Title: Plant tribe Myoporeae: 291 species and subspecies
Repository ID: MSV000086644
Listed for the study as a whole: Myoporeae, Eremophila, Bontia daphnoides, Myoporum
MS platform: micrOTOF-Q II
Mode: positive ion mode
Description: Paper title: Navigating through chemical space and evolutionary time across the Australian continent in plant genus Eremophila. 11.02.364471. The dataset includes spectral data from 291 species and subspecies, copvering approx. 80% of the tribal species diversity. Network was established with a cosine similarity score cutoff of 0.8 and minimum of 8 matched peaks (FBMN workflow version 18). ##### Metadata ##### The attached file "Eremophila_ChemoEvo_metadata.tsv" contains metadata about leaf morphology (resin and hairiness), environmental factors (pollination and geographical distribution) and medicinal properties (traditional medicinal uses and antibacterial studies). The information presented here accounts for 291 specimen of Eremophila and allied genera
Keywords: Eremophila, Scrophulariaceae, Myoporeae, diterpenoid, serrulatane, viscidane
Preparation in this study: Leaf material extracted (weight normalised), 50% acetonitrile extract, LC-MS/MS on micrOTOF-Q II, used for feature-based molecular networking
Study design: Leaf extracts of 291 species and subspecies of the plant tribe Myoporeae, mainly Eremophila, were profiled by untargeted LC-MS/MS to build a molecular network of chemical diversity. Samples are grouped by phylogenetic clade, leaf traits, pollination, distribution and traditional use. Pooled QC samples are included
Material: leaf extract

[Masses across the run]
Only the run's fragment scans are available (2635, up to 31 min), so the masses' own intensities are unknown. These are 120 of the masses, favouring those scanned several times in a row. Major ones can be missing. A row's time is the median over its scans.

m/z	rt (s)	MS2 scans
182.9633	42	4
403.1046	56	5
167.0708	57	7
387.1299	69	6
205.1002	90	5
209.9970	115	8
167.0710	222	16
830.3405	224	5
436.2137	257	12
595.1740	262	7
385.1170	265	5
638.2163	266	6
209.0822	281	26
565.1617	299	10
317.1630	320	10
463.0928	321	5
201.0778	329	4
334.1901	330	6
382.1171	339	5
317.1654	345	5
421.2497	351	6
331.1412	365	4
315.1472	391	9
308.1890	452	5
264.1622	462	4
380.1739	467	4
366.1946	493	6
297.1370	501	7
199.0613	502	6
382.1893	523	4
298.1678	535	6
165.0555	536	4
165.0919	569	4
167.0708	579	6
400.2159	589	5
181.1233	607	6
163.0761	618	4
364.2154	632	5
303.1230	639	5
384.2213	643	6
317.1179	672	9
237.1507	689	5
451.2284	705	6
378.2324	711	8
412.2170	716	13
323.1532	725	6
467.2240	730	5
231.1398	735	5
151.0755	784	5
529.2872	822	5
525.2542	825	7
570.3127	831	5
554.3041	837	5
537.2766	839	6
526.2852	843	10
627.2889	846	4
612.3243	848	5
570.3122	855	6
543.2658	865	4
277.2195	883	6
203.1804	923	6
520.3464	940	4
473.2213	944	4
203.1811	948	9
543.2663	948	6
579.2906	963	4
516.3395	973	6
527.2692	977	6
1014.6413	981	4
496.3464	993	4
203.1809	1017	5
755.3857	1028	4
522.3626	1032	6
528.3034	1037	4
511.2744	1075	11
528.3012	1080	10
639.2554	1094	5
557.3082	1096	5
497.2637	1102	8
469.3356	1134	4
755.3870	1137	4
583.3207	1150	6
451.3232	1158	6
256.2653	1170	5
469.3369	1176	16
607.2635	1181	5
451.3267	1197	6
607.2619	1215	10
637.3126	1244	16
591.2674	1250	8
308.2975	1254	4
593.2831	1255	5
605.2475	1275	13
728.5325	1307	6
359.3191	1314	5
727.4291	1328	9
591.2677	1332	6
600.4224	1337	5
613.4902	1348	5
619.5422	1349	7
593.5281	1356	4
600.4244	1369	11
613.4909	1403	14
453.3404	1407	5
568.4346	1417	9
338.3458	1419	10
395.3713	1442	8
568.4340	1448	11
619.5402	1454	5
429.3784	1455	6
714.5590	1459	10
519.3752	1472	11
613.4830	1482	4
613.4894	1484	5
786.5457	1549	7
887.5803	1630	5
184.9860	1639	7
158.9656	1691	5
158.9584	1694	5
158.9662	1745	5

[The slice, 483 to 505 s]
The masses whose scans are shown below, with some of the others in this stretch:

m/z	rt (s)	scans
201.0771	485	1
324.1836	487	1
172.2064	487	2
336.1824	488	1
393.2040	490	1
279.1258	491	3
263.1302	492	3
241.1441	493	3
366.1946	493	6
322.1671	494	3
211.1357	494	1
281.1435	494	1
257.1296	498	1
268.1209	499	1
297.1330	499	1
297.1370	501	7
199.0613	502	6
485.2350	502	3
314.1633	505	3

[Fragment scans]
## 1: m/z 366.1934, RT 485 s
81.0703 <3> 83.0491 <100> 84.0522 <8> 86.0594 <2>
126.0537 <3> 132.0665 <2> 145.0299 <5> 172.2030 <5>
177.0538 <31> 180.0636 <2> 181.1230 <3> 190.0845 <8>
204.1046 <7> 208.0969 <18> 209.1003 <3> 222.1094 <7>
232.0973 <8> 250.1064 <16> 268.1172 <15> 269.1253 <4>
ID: Tentative composition C19H28NO6+. (p = 0.81).
Peak formulas, by exact mass: 83.0491 C5H7O+; 177.0538 C10H9O3+; 190.0845 C11H12NO2+; 208.0969 C11H14NO3+; 232.0973 C13H14NO3+; 250.1064 C13H16NO4+; 268.1172 C13H18NO5+ loss of C6H10O

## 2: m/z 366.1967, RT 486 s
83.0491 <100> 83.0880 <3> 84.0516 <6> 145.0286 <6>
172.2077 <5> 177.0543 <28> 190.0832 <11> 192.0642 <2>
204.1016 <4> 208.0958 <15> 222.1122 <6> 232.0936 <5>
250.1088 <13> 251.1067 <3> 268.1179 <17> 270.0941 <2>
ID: Tentative composition C19H28NO6+. (p = 0.81).
Peak formulas, by exact mass: 83.0491 C5H7O+; 145.0286 C9H5O2+; 177.0543 C10H9O3+; 208.0958 C11H14NO3+; 222.1122 C12H16NO3+; 250.1088 C13H16NO4+; 268.1179 C13H18NO5+ loss of C6H10O

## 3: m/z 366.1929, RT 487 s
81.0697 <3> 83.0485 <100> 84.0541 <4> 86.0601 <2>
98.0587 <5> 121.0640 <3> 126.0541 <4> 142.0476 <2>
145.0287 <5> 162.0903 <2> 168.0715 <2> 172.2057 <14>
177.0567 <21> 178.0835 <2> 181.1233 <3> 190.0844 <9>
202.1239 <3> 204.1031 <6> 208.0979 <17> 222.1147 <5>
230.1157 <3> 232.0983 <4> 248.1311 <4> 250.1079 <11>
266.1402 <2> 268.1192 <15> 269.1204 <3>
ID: Tentative composition C19H28NO6+. (p = 0.81).
Peak formulas, by exact mass: 83.0485 C5H7O+; 98.0587 C5H8NO+; 126.0541 C6H8NO2+; 145.0287 C9H5O2+; 190.0844 C11H12NO2+; 204.1031 C12H14NO2+; 208.0979 C11H14NO3+; 232.0983 C13H14NO3+; 250.1079 C13H16NO4+; 268.1192 C13H18NO5+ loss of C6H10O

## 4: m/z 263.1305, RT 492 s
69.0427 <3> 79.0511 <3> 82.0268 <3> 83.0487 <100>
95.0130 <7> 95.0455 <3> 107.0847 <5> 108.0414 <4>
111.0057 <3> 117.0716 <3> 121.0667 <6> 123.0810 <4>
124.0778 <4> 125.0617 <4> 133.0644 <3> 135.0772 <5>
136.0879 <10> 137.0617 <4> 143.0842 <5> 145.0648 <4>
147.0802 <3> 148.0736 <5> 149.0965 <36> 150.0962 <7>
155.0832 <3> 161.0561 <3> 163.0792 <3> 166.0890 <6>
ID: C15H19O4+; most likely C15H18O4 as [M+H]+. No structure assigned. (p = 0.76).
Peak formulas, by exact mass: 83.0487 C5H7O+; 95.0130 C5H3O2+; 107.0847 C8H11+; 123.0810 C8H11O+; 143.0842 C11H11+; 149.0965 C10H13O+
Candidates for C15H18O4 [M+H]+, with the chance of each: C=C1C(=O)OCC1CC(=O)C(C)=CC(=O)C=C(C)C 0.13; other 0.87

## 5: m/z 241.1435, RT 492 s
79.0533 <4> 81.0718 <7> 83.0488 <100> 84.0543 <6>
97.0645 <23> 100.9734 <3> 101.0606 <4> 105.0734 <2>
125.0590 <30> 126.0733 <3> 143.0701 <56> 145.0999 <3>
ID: The ion is C13H21O4+. (p = 0.95).
Peak formulas, by exact mass: 83.0488 C5H7O+; 97.0645 C6H9O+; 125.0590 C7H9O2+; 143.0701 C7H11O3+ loss of C6H10O

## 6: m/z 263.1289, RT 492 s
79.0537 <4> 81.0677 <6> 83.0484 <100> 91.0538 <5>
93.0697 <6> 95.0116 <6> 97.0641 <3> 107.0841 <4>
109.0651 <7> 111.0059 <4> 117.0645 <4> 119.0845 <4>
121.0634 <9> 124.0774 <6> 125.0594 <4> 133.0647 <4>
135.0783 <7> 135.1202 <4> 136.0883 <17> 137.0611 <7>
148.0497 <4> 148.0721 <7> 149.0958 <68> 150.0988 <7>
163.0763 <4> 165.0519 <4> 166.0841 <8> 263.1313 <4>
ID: C15H19O4+; most likely C15H18O4 as [M+H]+. No structure assigned. (p = 0.77).
Peak formulas, by exact mass: 79.0537 C6H7+; 83.0484 C5H7O+; 91.0538 C7H7+; 93.0697 C7H9+; 95.0116 C5H3O2+; 107.0841 C8H11+; 109.0651 C7H9O+; 111.0059 C5H3O3+; 121.0634 C8H9O+; 125.0594 C7H9O2+; 133.0647 C9H9O+; 149.0958 C10H13O+; 163.0763 C10H11O2+
Candidates for C15H18O4 [M+H]+, with the chance of each: C=C1C(=O)OCC1CC(=O)C(C)=CC(=O)C=C(C)C 0.13; other 0.87

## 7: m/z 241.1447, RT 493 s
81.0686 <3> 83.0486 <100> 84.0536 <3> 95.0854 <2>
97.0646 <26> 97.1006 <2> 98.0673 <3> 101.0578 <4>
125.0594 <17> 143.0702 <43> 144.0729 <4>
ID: The ion is C13H21O4+. (p = 0.95).
Peak formulas, by exact mass: 83.0486 C5H7O+; 97.0646 C6H9O+; 125.0594 C7H9O2+; 143.0702 C7H11O3+ loss of C6H10O

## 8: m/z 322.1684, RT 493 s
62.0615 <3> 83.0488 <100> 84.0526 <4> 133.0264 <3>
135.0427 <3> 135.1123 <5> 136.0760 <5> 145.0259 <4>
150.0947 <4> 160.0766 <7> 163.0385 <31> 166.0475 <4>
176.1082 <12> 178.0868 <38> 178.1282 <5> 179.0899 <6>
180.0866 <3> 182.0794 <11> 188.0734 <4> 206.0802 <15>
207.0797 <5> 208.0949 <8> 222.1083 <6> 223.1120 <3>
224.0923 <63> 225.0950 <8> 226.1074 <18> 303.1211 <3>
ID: Tentative composition C17H24NO5+. (p = 0.59).
Peak formulas, by exact mass: 83.0488 C5H7O+; 136.0760 C8H10NO+; 160.0766 C10H10NO+; 163.0385 C9H7O3+; 176.1082 C11H14NO+; 178.0868 C10H12NO2+; 182.0794 C9H12NO3+; 206.0802 C11H12NO3+; 207.0797 C15H11O+; 208.0949 C11H14NO3+; 224.0923 C11H14NO4+ loss of C6H10O; 226.1074 C11H16NO4+ loss of C6H8O

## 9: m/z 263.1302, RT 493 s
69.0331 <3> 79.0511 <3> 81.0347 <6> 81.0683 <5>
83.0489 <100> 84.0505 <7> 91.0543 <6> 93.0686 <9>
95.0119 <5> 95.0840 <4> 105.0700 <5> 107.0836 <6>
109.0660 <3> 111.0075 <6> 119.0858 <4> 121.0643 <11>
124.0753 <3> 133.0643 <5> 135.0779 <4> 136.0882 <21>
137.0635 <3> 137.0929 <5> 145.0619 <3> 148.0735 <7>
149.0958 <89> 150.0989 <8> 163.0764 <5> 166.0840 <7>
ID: C15H19O4+; most likely C15H18O4 as [M+H]+. No structure assigned. (p = 0.77).
Peak formulas, by exact mass: 81.0347 C5H5O+; 81.0683 C6H9+; 83.0489 C5H7O+; 91.0543 C7H7+; 93.0686 C7H9+; 95.0119 C5H3O2+; 95.0840 C7H11+; 105.0700 C8H9+; 111.0075 C5H3O3+; 121.0643 C8H9O+; 133.0643 C9H9O+; 149.0958 C10H13O+; 163.0764 C10H11O2+
Candidates for C15H18O4 [M+H]+, with the chance of each: C=C1C(=O)OCC1CC(=O)C(C)=CC(=O)C=C(C)C 0.13; other 0.87

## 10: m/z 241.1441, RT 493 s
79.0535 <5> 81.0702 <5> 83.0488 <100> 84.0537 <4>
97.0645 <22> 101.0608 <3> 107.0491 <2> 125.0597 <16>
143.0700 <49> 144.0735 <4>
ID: The ion is C13H21O4+. (p = 0.95).
Peak formulas, by exact mass: 79.0535 C6H7+; 81.0702 C6H9+; 83.0488 C5H7O+; 97.0645 C6H9O+; 125.0597 C7H9O2+; 143.0700 C7H11O3+ loss of C6H10O

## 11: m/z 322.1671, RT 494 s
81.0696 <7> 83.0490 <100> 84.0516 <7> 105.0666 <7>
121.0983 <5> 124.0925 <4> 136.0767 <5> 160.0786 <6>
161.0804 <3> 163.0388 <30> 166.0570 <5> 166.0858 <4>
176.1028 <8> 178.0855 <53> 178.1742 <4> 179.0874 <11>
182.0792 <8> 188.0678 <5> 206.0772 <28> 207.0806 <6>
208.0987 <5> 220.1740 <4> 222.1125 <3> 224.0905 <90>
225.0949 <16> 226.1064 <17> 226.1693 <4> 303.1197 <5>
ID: Tentative composition C17H24NO5+. (p = 0.59).
Peak formulas, by exact mass: 81.0696 C6H9+; 83.0490 C5H7O+; 136.0767 C8H10NO+; 163.0388 C9H7O3+; 166.0858 C9H12NO2+; 178.0855 C10H12NO2+; 182.0792 C9H12NO3+; 224.0905 C11H14NO4+ loss of C6H10O; 226.1064 C11H16NO4+ loss of C6H8O

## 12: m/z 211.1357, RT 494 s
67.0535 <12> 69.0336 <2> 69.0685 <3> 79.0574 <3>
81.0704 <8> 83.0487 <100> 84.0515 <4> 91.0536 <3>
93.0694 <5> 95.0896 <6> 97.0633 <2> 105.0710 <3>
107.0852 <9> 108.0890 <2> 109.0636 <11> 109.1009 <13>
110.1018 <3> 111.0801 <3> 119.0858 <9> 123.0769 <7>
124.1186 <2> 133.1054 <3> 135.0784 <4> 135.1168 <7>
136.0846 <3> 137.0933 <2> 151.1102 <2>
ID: Tentative composition C12H19O3+. (p = 0.83).
Peak formulas, by exact mass: 67.0535 C5H7+; 81.0704 C6H9+; 83.0487 C5H7O+; 93.0694 C7H9+; 107.0852 C8H11+; 109.0636 C7H9O+; 109.1009 C8H13+; 119.0858 C9H11+ loss of C3H8O3; 135.1168 C10H15+ loss of C2H4O3

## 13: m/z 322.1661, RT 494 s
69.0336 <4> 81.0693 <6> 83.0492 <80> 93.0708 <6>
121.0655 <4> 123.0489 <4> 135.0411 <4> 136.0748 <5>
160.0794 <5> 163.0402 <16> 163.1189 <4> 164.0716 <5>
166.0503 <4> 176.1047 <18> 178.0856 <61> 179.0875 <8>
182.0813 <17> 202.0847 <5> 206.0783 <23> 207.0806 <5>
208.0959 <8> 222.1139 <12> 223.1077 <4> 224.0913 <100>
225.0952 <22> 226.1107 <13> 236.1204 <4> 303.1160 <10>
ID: Tentative composition C17H24NO5+. (p = 0.59).
Peak formulas, by exact mass: 81.0693 C6H9+; 83.0492 C5H7O+; 93.0708 C7H9+; 121.0655 C8H9O+; 136.0748 C8H10NO+; 164.0716 C9H10NO2+; 178.0856 C10H12NO2+; 182.0813 C9H12NO3+; 202.0847 C12H12NO2+; 208.0959 C11H14NO3+; 222.1139 C12H16NO3+; 224.0913 C11H14NO4+ loss of C6H10O

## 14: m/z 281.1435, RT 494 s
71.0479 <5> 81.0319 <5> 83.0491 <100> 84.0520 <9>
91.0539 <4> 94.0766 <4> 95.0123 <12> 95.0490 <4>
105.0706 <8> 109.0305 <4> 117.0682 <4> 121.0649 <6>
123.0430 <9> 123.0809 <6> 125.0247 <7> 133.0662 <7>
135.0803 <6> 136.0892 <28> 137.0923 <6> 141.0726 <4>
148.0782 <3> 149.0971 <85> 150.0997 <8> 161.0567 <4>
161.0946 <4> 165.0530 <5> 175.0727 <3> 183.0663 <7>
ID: Ranked ion formulas (unconfirmed): C15H22ClN2O+ 0.19.

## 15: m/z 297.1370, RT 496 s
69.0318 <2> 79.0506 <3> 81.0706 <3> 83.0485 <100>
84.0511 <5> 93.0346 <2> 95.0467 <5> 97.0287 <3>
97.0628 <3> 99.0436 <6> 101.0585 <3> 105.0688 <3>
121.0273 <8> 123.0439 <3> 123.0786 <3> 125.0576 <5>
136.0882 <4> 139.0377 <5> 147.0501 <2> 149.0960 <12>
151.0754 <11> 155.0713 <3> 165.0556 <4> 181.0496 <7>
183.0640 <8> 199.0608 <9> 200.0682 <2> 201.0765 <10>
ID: Neutral losses: C6H10O4 to 151.0754. Ranked ion formulas (unconfirmed): C16H17N4O2+ 0.41.

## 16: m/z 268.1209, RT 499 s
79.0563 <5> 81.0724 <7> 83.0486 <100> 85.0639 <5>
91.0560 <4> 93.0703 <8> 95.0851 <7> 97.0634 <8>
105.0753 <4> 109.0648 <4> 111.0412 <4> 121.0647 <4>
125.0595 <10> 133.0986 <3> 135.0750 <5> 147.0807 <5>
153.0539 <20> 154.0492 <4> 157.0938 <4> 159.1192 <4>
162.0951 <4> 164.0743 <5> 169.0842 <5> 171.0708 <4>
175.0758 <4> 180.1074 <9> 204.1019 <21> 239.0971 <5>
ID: Neutral losses: CH2O2 + H2O to 204.1019. Small ions: 93.0703 C7H9+.

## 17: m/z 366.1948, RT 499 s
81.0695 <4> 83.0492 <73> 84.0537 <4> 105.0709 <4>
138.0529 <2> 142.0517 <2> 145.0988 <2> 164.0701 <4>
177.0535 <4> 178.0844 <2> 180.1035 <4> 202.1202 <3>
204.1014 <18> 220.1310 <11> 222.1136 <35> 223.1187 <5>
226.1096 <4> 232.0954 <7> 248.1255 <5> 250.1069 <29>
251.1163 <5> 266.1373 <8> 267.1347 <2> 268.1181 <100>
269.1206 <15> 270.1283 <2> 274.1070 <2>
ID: Unassigned.

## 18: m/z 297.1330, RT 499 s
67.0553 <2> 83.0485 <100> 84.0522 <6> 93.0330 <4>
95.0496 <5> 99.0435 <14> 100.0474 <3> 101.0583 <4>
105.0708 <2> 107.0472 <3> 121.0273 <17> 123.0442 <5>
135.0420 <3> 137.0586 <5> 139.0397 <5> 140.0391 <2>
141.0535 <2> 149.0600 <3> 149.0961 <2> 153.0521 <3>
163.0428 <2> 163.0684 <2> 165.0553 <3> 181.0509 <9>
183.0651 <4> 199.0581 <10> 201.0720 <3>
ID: Tentative composition C15H21O6+. (p = 0.53).
Peak formulas, by exact mass: 83.0485 C5H7O+; 95.0496 C6H7O+; 99.0435 C5H7O2+; 121.0273 C7H5O2+; 123.0442 C7H7O2+; 137.0586 C8H9O2+; 139.0397 C7H7O3+; 199.0581 C9H11O5+ loss of C6H10O
Candidates for C15H20O6 [M+H]+, with the chance of each: 6,7-dihydrophomopsolide A, CC=C(C)C(=O)OC1C=CC(=O)OC1CCC(=O)C(C)O 0.22; Phomopsolid B, CC=C(C)C(=O)OC1C=CC(=O)OC1C=CC(O)C(C)O 0.07; other 0.71

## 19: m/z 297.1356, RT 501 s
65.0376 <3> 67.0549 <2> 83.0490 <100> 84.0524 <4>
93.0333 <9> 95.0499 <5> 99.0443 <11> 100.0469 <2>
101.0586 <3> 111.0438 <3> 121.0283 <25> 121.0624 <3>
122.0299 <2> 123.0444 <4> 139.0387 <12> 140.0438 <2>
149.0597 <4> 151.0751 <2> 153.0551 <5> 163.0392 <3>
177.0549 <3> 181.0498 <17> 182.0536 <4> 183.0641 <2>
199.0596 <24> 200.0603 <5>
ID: Ranked ion formulas (unconfirmed): C15H21O6+ 0.70. If right, neutral C15H20O6, [M+H]+. Assuming C15H21O6+: fragments: 199.0596 C9H11O5+, 181.0498 C9H9O4+, 153.0551 C8H9O3+, 139.0387 C7H7O3+, 121.0283 C7H5O2+, 99.0443 C5H7O2+, 95.0499 C6H7O+, 93.0333 C6H5O+, 83.0490 C5H7O+.

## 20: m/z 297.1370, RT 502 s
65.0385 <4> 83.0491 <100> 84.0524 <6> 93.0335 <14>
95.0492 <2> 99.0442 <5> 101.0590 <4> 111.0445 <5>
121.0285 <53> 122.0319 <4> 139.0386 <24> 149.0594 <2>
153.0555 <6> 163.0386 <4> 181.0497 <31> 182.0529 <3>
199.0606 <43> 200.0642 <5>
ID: Ranked ion formulas (unconfirmed): C16H17N4O2+ 0.45; C15H21O6+ 0.12.

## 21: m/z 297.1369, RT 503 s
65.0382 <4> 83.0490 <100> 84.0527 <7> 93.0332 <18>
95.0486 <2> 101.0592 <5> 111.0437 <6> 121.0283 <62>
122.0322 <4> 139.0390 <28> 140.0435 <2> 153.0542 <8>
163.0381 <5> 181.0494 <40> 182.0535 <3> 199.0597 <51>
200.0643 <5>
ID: Ranked ion formulas (unconfirmed): C15H21O6+ 0.14.

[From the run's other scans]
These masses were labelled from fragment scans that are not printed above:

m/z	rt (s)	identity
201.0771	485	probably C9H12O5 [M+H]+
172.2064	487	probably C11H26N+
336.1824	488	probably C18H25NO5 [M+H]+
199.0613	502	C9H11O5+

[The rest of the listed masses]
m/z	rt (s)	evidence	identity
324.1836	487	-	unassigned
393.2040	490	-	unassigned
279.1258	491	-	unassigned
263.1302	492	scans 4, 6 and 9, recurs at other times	probably C15H18O4 [M+H]+ (perhaps background, or a peak's tail)
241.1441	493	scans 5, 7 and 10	C13H21O4+
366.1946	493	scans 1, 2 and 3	tentatively C19H28NO6+
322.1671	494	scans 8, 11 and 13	tentatively C17H24NO5+
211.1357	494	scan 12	tentatively C12H19O3+
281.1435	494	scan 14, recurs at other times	unassigned (perhaps background, or a peak's tail)
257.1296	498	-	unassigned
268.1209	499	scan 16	unassigned
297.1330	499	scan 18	tentatively C15H21O6+
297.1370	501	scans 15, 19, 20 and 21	unassigned
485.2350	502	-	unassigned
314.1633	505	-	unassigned